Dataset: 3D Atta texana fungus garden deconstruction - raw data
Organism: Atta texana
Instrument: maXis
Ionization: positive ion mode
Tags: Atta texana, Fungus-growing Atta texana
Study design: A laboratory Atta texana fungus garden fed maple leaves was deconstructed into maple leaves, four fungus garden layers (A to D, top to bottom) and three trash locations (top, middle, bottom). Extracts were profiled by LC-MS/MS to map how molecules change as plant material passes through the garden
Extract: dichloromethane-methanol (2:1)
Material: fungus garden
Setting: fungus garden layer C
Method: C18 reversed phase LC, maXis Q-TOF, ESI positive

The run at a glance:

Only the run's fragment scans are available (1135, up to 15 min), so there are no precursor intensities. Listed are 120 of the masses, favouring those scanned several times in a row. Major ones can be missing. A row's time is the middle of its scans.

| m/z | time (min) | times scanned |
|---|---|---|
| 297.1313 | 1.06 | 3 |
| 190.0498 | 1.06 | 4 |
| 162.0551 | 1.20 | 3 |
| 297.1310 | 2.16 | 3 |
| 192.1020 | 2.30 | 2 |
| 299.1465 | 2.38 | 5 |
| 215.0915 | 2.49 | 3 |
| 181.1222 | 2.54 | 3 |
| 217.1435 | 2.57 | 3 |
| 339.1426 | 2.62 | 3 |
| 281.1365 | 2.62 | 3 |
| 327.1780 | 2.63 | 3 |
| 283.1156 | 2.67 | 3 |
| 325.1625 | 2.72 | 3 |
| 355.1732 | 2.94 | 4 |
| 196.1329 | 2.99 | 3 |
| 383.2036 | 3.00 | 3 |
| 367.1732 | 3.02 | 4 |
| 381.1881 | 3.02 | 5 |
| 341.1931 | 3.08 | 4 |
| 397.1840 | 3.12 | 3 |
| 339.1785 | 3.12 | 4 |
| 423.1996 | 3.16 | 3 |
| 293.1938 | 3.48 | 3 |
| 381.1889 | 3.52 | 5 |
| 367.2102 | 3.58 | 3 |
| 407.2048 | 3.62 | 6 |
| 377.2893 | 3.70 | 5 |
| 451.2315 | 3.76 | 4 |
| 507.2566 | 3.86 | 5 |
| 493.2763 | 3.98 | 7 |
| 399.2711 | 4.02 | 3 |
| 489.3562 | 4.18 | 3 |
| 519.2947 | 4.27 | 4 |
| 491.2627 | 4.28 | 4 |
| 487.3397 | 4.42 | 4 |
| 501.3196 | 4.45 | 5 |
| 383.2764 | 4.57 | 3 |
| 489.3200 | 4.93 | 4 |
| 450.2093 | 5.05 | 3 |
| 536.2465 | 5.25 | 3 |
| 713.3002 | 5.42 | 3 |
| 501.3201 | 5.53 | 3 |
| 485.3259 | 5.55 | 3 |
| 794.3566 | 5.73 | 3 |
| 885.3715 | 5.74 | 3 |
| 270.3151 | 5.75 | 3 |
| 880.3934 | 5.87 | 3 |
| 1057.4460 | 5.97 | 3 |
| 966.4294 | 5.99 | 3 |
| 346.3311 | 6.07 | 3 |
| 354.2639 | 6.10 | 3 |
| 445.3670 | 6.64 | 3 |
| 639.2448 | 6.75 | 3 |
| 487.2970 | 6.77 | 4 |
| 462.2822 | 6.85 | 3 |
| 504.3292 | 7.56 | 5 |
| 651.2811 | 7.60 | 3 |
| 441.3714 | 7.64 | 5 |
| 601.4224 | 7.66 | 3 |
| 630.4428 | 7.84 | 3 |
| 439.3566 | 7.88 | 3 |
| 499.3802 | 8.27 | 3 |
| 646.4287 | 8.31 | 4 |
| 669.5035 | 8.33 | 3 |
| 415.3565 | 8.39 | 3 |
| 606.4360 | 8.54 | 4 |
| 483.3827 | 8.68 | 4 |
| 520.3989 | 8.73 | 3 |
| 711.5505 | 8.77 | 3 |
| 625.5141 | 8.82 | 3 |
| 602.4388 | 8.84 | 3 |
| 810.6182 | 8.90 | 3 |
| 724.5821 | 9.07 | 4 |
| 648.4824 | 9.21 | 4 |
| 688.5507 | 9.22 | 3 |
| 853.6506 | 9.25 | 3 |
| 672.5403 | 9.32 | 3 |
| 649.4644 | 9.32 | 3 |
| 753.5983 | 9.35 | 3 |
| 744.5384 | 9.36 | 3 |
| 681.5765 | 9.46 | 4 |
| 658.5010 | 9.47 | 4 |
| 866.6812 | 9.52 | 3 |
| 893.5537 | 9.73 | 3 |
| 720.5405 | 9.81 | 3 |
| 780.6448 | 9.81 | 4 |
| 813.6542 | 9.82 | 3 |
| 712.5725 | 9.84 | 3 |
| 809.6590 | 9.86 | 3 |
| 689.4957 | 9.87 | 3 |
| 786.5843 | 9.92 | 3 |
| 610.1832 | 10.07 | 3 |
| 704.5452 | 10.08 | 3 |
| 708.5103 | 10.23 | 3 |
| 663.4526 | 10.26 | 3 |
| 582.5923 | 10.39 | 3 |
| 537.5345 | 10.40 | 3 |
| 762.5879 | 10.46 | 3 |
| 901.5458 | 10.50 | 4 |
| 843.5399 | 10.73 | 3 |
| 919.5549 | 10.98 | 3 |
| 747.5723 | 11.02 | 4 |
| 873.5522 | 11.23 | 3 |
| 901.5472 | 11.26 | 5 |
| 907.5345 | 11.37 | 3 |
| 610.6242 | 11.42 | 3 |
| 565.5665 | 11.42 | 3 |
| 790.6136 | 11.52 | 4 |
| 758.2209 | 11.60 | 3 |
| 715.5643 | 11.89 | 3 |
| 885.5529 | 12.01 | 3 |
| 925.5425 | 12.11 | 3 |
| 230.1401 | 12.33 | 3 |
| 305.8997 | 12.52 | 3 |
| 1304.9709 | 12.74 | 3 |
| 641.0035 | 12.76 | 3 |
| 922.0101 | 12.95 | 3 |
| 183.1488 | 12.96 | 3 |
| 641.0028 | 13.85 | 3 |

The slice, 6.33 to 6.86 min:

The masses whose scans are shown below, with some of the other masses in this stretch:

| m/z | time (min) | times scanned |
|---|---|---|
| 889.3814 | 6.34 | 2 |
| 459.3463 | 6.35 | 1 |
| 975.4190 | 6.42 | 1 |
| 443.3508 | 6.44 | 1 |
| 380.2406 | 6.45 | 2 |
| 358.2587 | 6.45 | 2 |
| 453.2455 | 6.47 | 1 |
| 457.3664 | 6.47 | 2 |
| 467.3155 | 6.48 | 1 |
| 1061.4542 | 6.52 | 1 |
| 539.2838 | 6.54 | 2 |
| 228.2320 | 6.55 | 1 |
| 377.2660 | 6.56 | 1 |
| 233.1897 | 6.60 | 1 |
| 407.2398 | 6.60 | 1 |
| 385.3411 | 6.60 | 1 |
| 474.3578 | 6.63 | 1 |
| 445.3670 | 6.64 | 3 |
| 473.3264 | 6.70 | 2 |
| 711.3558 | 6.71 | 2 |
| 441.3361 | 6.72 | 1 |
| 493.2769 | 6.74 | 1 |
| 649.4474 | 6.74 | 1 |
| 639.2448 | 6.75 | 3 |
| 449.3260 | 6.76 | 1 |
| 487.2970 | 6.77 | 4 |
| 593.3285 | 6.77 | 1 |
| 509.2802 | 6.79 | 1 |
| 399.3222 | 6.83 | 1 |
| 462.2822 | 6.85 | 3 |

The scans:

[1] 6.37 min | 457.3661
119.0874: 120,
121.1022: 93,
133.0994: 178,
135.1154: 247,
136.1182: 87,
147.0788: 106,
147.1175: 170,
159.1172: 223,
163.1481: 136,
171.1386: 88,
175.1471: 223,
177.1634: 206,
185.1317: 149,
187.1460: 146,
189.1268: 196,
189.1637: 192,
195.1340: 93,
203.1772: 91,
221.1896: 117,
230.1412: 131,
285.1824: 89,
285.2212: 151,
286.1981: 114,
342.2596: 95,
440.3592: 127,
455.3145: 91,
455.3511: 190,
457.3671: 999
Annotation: Composition C30H49O3+; not identified further.

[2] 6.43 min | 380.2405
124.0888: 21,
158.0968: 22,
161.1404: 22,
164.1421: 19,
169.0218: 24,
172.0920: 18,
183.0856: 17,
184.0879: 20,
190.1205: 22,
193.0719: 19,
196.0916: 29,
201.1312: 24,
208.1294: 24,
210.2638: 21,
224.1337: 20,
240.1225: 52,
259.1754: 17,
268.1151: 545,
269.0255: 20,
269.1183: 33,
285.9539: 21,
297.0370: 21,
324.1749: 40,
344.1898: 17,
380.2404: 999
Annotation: Ion formula probably C19H35NNaO5+. This scan alone may not settle the call. Confidence 0.78.
Fragment ions: m/z 380.2404 C19H35NNaO5+ precursor; m/z 268.1151 C11H19NNaO5+; m/z 240.1225 C12H18NO4+; m/z 158.0968 C11H12N+

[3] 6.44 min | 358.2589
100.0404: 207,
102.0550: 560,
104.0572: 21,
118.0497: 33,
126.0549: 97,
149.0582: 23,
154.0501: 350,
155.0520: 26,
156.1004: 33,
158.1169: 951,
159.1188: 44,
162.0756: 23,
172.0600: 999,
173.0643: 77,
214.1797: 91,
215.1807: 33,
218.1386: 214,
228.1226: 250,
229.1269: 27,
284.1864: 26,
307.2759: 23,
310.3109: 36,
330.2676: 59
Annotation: Likely formula C19H35NO5 ([M+H]+, ion C19H36NO5+). Confidence 0.87. Likely class: Carboxylic acids and derivatives.
Fragment ions: m/z 228.1226 C11H18NO4+; m/z 218.1386 C10H20NO4+; m/z 214.1797 C12H24NO2+; m/z 172.0600 C7H10NO4+; m/z 158.1169 C8H16NO2+; m/z 154.0501 C7H8NO3+; m/z 126.0549 C6H8NO2+; m/z 102.0550 C4H8NO2+

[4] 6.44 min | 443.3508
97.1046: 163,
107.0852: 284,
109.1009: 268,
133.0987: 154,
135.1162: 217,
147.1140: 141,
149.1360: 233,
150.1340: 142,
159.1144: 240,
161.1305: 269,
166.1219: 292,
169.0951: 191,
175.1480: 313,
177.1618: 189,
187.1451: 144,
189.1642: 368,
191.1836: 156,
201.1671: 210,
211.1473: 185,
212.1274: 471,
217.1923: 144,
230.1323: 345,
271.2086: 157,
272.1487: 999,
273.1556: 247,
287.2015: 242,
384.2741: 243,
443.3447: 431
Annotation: Ion formula probably C29H47O3+. Some main peaks are unassigned, so the spectrum may be mixed.

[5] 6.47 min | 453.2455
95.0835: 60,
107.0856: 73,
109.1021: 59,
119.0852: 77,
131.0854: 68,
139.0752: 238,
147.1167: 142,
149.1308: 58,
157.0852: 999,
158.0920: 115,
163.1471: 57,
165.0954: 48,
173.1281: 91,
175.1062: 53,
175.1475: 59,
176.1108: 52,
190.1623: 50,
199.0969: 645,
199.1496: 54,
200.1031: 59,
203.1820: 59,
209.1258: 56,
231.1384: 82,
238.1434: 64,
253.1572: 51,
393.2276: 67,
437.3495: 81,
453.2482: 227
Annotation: Likely formula C22H38O8 ([M+Na]+, ion C22H38NaO8+). This scan alone may not settle the call. Confidence 0.80.
Fragment ions: m/z 453.2482 C22H38NaO8+ precursor; m/z 393.2276 C22H33O6+; m/z 231.1384 C15H19O2+; m/z 199.0969 C10H15O4+; m/z 175.1475 C13H19+; m/z 163.1471 C12H19+; m/z 157.0852 C8H13O3+; m/z 147.1167 C11H15+; m/z 139.0752 C8H11O2+; m/z 131.0854 C10H11+; m/z 119.0852 C9H11+; m/z 107.0856 C8H11+

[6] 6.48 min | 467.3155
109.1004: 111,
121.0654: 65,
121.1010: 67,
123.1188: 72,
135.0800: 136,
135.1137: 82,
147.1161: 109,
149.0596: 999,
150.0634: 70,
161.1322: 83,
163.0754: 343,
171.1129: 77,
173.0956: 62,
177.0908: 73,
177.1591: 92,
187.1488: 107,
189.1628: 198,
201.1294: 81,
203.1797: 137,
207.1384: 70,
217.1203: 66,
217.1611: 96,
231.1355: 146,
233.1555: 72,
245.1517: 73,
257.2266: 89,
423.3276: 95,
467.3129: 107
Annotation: Composition C30H43O4+; not identified further. Confidence 0.99.
Fragment ions: m/z 467.3129 C30H43O4+ precursor; m/z 423.3276 C29H43O2+ (CO2 lost); m/z 257.2266 C19H29+; m/z 207.1384 C13H19O2+; m/z 203.1797 C15H23+; m/z 189.1628 C14H21+; m/z 187.1488 C14H19+; m/z 177.0908 C11H13O2+; m/z 173.0956 C12H13O+; m/z 163.0754 C10H11O2+; m/z 161.1322 C12H17+; m/z 149.0596 C9H9O2+; m/z 147.1161 C11H15+; m/z 135.0800 C9H11O+; m/z 121.1010 C9H13+; m/z 121.0654 C8H9O+; m/z 109.1004 C8H13+

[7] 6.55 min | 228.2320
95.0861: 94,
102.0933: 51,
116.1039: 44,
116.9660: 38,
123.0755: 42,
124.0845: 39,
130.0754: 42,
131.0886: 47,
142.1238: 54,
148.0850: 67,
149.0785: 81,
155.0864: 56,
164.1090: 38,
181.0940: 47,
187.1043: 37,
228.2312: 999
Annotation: Composition C14H30NO+; not identified further.

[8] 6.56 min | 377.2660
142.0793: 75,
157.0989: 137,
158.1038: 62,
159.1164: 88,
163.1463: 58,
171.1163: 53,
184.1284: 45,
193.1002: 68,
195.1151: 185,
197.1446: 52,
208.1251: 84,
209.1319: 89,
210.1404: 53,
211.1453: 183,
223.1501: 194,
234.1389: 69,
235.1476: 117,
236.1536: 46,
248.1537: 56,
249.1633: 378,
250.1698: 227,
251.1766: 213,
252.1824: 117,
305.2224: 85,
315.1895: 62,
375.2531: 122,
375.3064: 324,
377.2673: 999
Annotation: Fragments with one fitting formula: 171.1163 C13H15+, 159.1164 C12H15+. No confident formula. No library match.

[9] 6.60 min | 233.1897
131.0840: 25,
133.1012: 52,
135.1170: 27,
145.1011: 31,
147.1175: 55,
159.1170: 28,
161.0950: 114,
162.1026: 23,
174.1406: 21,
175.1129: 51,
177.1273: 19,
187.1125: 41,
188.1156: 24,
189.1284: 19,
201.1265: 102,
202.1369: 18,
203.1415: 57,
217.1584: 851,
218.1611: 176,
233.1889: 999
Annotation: Likely formula C16H24O ([M+H]+, ion C16H25O+). This scan alone may not settle the call. Confidence 0.80.
Fragment ions: m/z 233.1889 C16H25O+ precursor; m/z 217.1584 C15H21O+ (CH4 lost); m/z 161.0950 C11H13O+ (C5H12 lost); m/z 147.1175 C11H15+ (C5H10O lost); m/z 133.1012 C10H13+

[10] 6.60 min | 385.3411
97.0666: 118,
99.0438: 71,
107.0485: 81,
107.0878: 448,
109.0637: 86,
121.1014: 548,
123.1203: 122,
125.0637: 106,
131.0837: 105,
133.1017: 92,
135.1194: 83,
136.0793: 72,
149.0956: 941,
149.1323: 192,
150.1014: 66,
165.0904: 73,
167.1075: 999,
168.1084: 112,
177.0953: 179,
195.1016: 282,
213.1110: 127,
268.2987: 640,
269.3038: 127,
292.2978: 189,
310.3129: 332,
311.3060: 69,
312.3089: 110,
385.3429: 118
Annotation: Ion formula probably C22H45N2O3+. This scan alone may not settle the call. Confidence 0.79.
Fragment ions: m/z 385.3429 C22H45N2O3+ precursor; m/z 311.3060 C19H39N2O+ (C3H6O2 lost); m/z 268.2987 C18H38N+; m/z 195.1016 C11H15O3+; m/z 167.1075 C10H15O2+; m/z 165.0904 C10H13O2+; m/z 149.1323 C11H17+; m/z 149.0956 C10H13O+; m/z 133.1017 C10H13+; m/z 121.1014 C9H13+; m/z 107.0485 C7H7O+; m/z 99.0438 C5H7O2+

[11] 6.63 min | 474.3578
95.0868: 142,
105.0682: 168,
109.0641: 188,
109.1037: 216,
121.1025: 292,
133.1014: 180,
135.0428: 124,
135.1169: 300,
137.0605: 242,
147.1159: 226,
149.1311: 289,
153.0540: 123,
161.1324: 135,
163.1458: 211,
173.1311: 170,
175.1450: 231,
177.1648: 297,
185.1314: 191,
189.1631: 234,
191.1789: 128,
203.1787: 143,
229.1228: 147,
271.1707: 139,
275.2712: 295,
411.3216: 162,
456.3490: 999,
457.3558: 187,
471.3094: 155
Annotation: Ion formula probably C29H48NO4+. This scan alone may not settle the call.

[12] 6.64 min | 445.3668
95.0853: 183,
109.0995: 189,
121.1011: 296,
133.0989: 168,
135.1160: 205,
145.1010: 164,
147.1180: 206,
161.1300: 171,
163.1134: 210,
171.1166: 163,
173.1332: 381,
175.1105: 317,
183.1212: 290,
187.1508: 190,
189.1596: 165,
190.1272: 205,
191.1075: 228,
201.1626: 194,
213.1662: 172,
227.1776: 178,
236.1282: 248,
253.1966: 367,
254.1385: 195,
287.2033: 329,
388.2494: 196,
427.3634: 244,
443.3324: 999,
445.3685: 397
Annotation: Ion formula probably C29H49O3+.

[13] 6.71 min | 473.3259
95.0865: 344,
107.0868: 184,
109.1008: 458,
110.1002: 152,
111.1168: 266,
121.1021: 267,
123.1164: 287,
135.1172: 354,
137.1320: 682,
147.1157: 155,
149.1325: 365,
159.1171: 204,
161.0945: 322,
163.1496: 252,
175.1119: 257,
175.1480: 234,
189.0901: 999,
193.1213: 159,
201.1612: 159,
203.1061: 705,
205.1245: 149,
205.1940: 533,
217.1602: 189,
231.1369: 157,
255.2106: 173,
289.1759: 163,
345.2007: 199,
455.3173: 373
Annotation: Ion formula probably C29H45O5+. Confidence 0.65.
Fragment ions: m/z 455.3173 C29H43O4+ (H2O lost); m/z 255.2106 C19H27+; m/z 231.1369 C15H19O2+; m/z 205.1940 C15H25+; m/z 203.1061 C13H15O2+; m/z 193.1213 C12H17O2+; m/z 189.0901 C12H13O2+; m/z 175.1480 C13H19+; m/z 175.1119 C12H15O+; m/z 159.1171 C12H15+; m/z 149.1325 C11H17+; m/z 147.1157 C11H15+; m/z 137.1320 C10H17+; m/z 135.1172 C10H15+; m/z 123.1164 C9H15+; m/z 111.1168 C8H15+; m/z 109.1008 C8H13+

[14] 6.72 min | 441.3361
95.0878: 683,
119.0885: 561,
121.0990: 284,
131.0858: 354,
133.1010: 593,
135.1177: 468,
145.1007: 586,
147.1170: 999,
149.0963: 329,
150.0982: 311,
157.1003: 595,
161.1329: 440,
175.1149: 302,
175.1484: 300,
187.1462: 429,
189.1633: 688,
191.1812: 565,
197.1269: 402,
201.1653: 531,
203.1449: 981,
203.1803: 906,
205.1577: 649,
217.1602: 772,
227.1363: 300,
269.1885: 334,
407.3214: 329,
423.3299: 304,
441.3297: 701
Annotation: Fragments with one fitting formula: 161.1329 C12H17+, 157.1003 C12H13+, 149.0963 C10H13O+, 147.1170 C11H15+, 145.1007 C11H13+, 133.1010 C10H13+, 131.0858 C10H11+. No confident formula. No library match.

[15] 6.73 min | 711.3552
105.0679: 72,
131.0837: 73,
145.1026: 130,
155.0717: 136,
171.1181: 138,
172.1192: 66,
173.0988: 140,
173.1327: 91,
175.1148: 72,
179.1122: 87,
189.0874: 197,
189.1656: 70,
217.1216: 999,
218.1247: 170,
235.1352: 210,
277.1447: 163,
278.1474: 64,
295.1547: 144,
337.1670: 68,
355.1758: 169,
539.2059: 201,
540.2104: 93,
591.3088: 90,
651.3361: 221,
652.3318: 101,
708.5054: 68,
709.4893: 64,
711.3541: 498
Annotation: Mass differences fit C2H4O2 to 651.3361. Fragments with one fitting formula: 173.1327 C13H17+. No confident formula. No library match.

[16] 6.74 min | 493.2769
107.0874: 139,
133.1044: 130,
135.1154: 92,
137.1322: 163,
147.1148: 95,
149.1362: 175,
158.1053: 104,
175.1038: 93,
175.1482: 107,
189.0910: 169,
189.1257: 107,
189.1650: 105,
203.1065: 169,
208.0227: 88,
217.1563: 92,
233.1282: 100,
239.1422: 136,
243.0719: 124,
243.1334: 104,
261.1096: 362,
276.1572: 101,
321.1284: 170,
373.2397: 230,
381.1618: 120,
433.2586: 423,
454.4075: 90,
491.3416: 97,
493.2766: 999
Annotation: Ion formula probably C25H42NaO8+. This scan alone may not settle the call.

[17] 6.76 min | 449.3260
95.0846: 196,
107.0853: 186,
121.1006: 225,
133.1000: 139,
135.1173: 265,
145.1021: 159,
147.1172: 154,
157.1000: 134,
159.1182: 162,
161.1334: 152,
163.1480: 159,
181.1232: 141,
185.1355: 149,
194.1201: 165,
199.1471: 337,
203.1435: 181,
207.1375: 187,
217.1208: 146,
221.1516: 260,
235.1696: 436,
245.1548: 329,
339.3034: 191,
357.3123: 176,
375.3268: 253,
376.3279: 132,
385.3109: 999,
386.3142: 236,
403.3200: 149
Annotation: Ion formula probably C27H45O5+. Confidence 0.82.
Fragment ions: m/z 403.3200 C26H43O3+ (CH2O2 lost); m/z 385.3109 C26H41O2+ (CH2O2 + H2O lost); m/z 375.3268 C25H43O2+ (C2H2O3 lost); m/z 339.3034 C25H39+; m/z 235.1696 C15H23O2+; m/z 207.1375 C13H19O2+; m/z 203.1435 C14H19O+; m/z 199.1471 C15H19+; m/z 163.1480 C12H19+; m/z 147.1172 C11H15+; m/z 135.1173 C10H15+; m/z 121.1006 C9H13+; m/z 107.0853 C8H11+; m/z 95.0846 C7H11+

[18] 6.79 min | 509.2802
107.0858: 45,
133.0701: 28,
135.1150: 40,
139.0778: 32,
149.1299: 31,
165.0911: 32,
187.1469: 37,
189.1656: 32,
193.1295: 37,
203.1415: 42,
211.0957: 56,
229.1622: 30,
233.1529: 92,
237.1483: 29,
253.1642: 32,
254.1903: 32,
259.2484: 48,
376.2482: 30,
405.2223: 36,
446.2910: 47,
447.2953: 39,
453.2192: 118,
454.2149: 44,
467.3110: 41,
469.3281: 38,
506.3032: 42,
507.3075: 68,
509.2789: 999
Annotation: Ion formula probably C29H43NaO4P+. This ion alone may not settle the call.

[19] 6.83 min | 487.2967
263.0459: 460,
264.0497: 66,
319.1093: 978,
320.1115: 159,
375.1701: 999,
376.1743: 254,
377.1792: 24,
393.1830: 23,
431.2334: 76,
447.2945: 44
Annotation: [M+H]+ of C29H43O4P; best candidate, uncertain: CC(C)(C)c1cc2c(c(C(C)(C)C)c1)OP(=O)(O)Oc1c(cc(C(C)(C)C)cc1C(C)(C)C)C2. Confidence 0.52. Likely class: Organic phosphoric acids and derivatives.
Fragment ions: m/z 431.2334 C25H36O4P+ (C4H8 lost); m/z 375.1701 C21H28O4P+; m/z 319.1093 C17H20O4P+; m/z 263.0459 C13H12O4P+
Possible structures for C29H43O4P [M+H]+ (probability): CC(C)(C)c1cc2c(c(C(C)(C)C)c1)OP(=O)(O)Oc1c(cc(C(C)(C)C)cc1C(C)(C)C)C2 52%; CC(C)(C)c1ccc2c(C(C)(C)C)c1Cc1c(C(C)(C)C)ccc(c1C(C)(C)C)OP(=O)(O)O2 4%; COP1(=O)Oc2c(cc(C(C)(C)C)cc2C(C)(C)C)-c2cc(C(C)(C)C)cc(C(C)(C)C)c2O1 4%; CC(C)(C)c1cc2c(c(C(C)(C)C)c1)Cc1c(cc(C(C)(C)C)cc1C(C)(C)C)OP(=O)(O)O2 4%; other 36%

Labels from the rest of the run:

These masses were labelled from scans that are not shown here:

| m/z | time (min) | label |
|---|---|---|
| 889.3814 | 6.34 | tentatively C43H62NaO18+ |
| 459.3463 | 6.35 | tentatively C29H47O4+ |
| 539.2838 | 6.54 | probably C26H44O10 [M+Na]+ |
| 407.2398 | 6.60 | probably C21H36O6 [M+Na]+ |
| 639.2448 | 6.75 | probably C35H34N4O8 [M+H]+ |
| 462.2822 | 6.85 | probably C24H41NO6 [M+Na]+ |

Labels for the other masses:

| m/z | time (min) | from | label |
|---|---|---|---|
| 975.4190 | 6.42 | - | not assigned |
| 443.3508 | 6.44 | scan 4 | tentatively C29H47O3+ (the spectrum may be mixed) |
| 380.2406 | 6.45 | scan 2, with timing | probably [M+Na]+ of the molecule that gives 358.2587 (C19H35NO5) |
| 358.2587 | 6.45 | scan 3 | probably C19H35NO5 [M+H]+ |
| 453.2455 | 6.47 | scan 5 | probably C22H38O8 [M+Na]+ |
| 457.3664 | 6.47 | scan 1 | probably C30H49O3+ |
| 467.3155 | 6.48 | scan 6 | C30H43O4+ |
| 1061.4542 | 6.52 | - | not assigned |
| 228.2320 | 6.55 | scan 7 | probably C14H30NO+ |
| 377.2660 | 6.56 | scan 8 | not assigned |
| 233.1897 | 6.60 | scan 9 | probably C16H24O [M+H]+ |
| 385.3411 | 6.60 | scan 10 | tentatively C22H45N2O3+ |
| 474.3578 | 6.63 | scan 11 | tentatively C29H48NO4+ |
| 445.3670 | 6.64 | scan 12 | tentatively C29H49O3+ |
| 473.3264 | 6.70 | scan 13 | tentatively C29H45O5+ |
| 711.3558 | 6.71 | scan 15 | not assigned |
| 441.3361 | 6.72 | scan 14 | not assigned |
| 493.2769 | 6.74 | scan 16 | tentatively C25H42NaO8+ |
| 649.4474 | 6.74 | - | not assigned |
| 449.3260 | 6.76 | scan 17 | tentatively C27H45O5+ |
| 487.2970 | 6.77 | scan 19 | tentatively CC(C)(C)c1cc2c(c(C(C)(C)C)c1)OP(=O)(O)Oc1c(cc(C(C)(C)C)cc1C(C)(C)C)C2, C29H43O4P [M+H]+, usually a lab contaminant |
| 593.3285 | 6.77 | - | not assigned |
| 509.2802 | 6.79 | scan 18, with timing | probably [M+Na]+ of the molecule that gives 487.2970 (C29H43O4P), usually a lab contaminant |
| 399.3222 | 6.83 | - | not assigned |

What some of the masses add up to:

- At 6.45 min, 2 masses probably come from one molecule, C19H35NO5: 358.2587 [M+H]+ and 380.2406 [M+Na]+.
- At 6.77 min, 2 masses probably come from one molecule, tentatively CC(C)(C)c1cc2c(c(C(C)(C)C)c1)OP(=O)(O)Oc1c(cc(C(C)(C)C)cc1C(C)(C)C)C2 (C29H43O4P), usually a lab contaminant: 487.2970 [M+H]+ and 509.2802 [M+Na]+.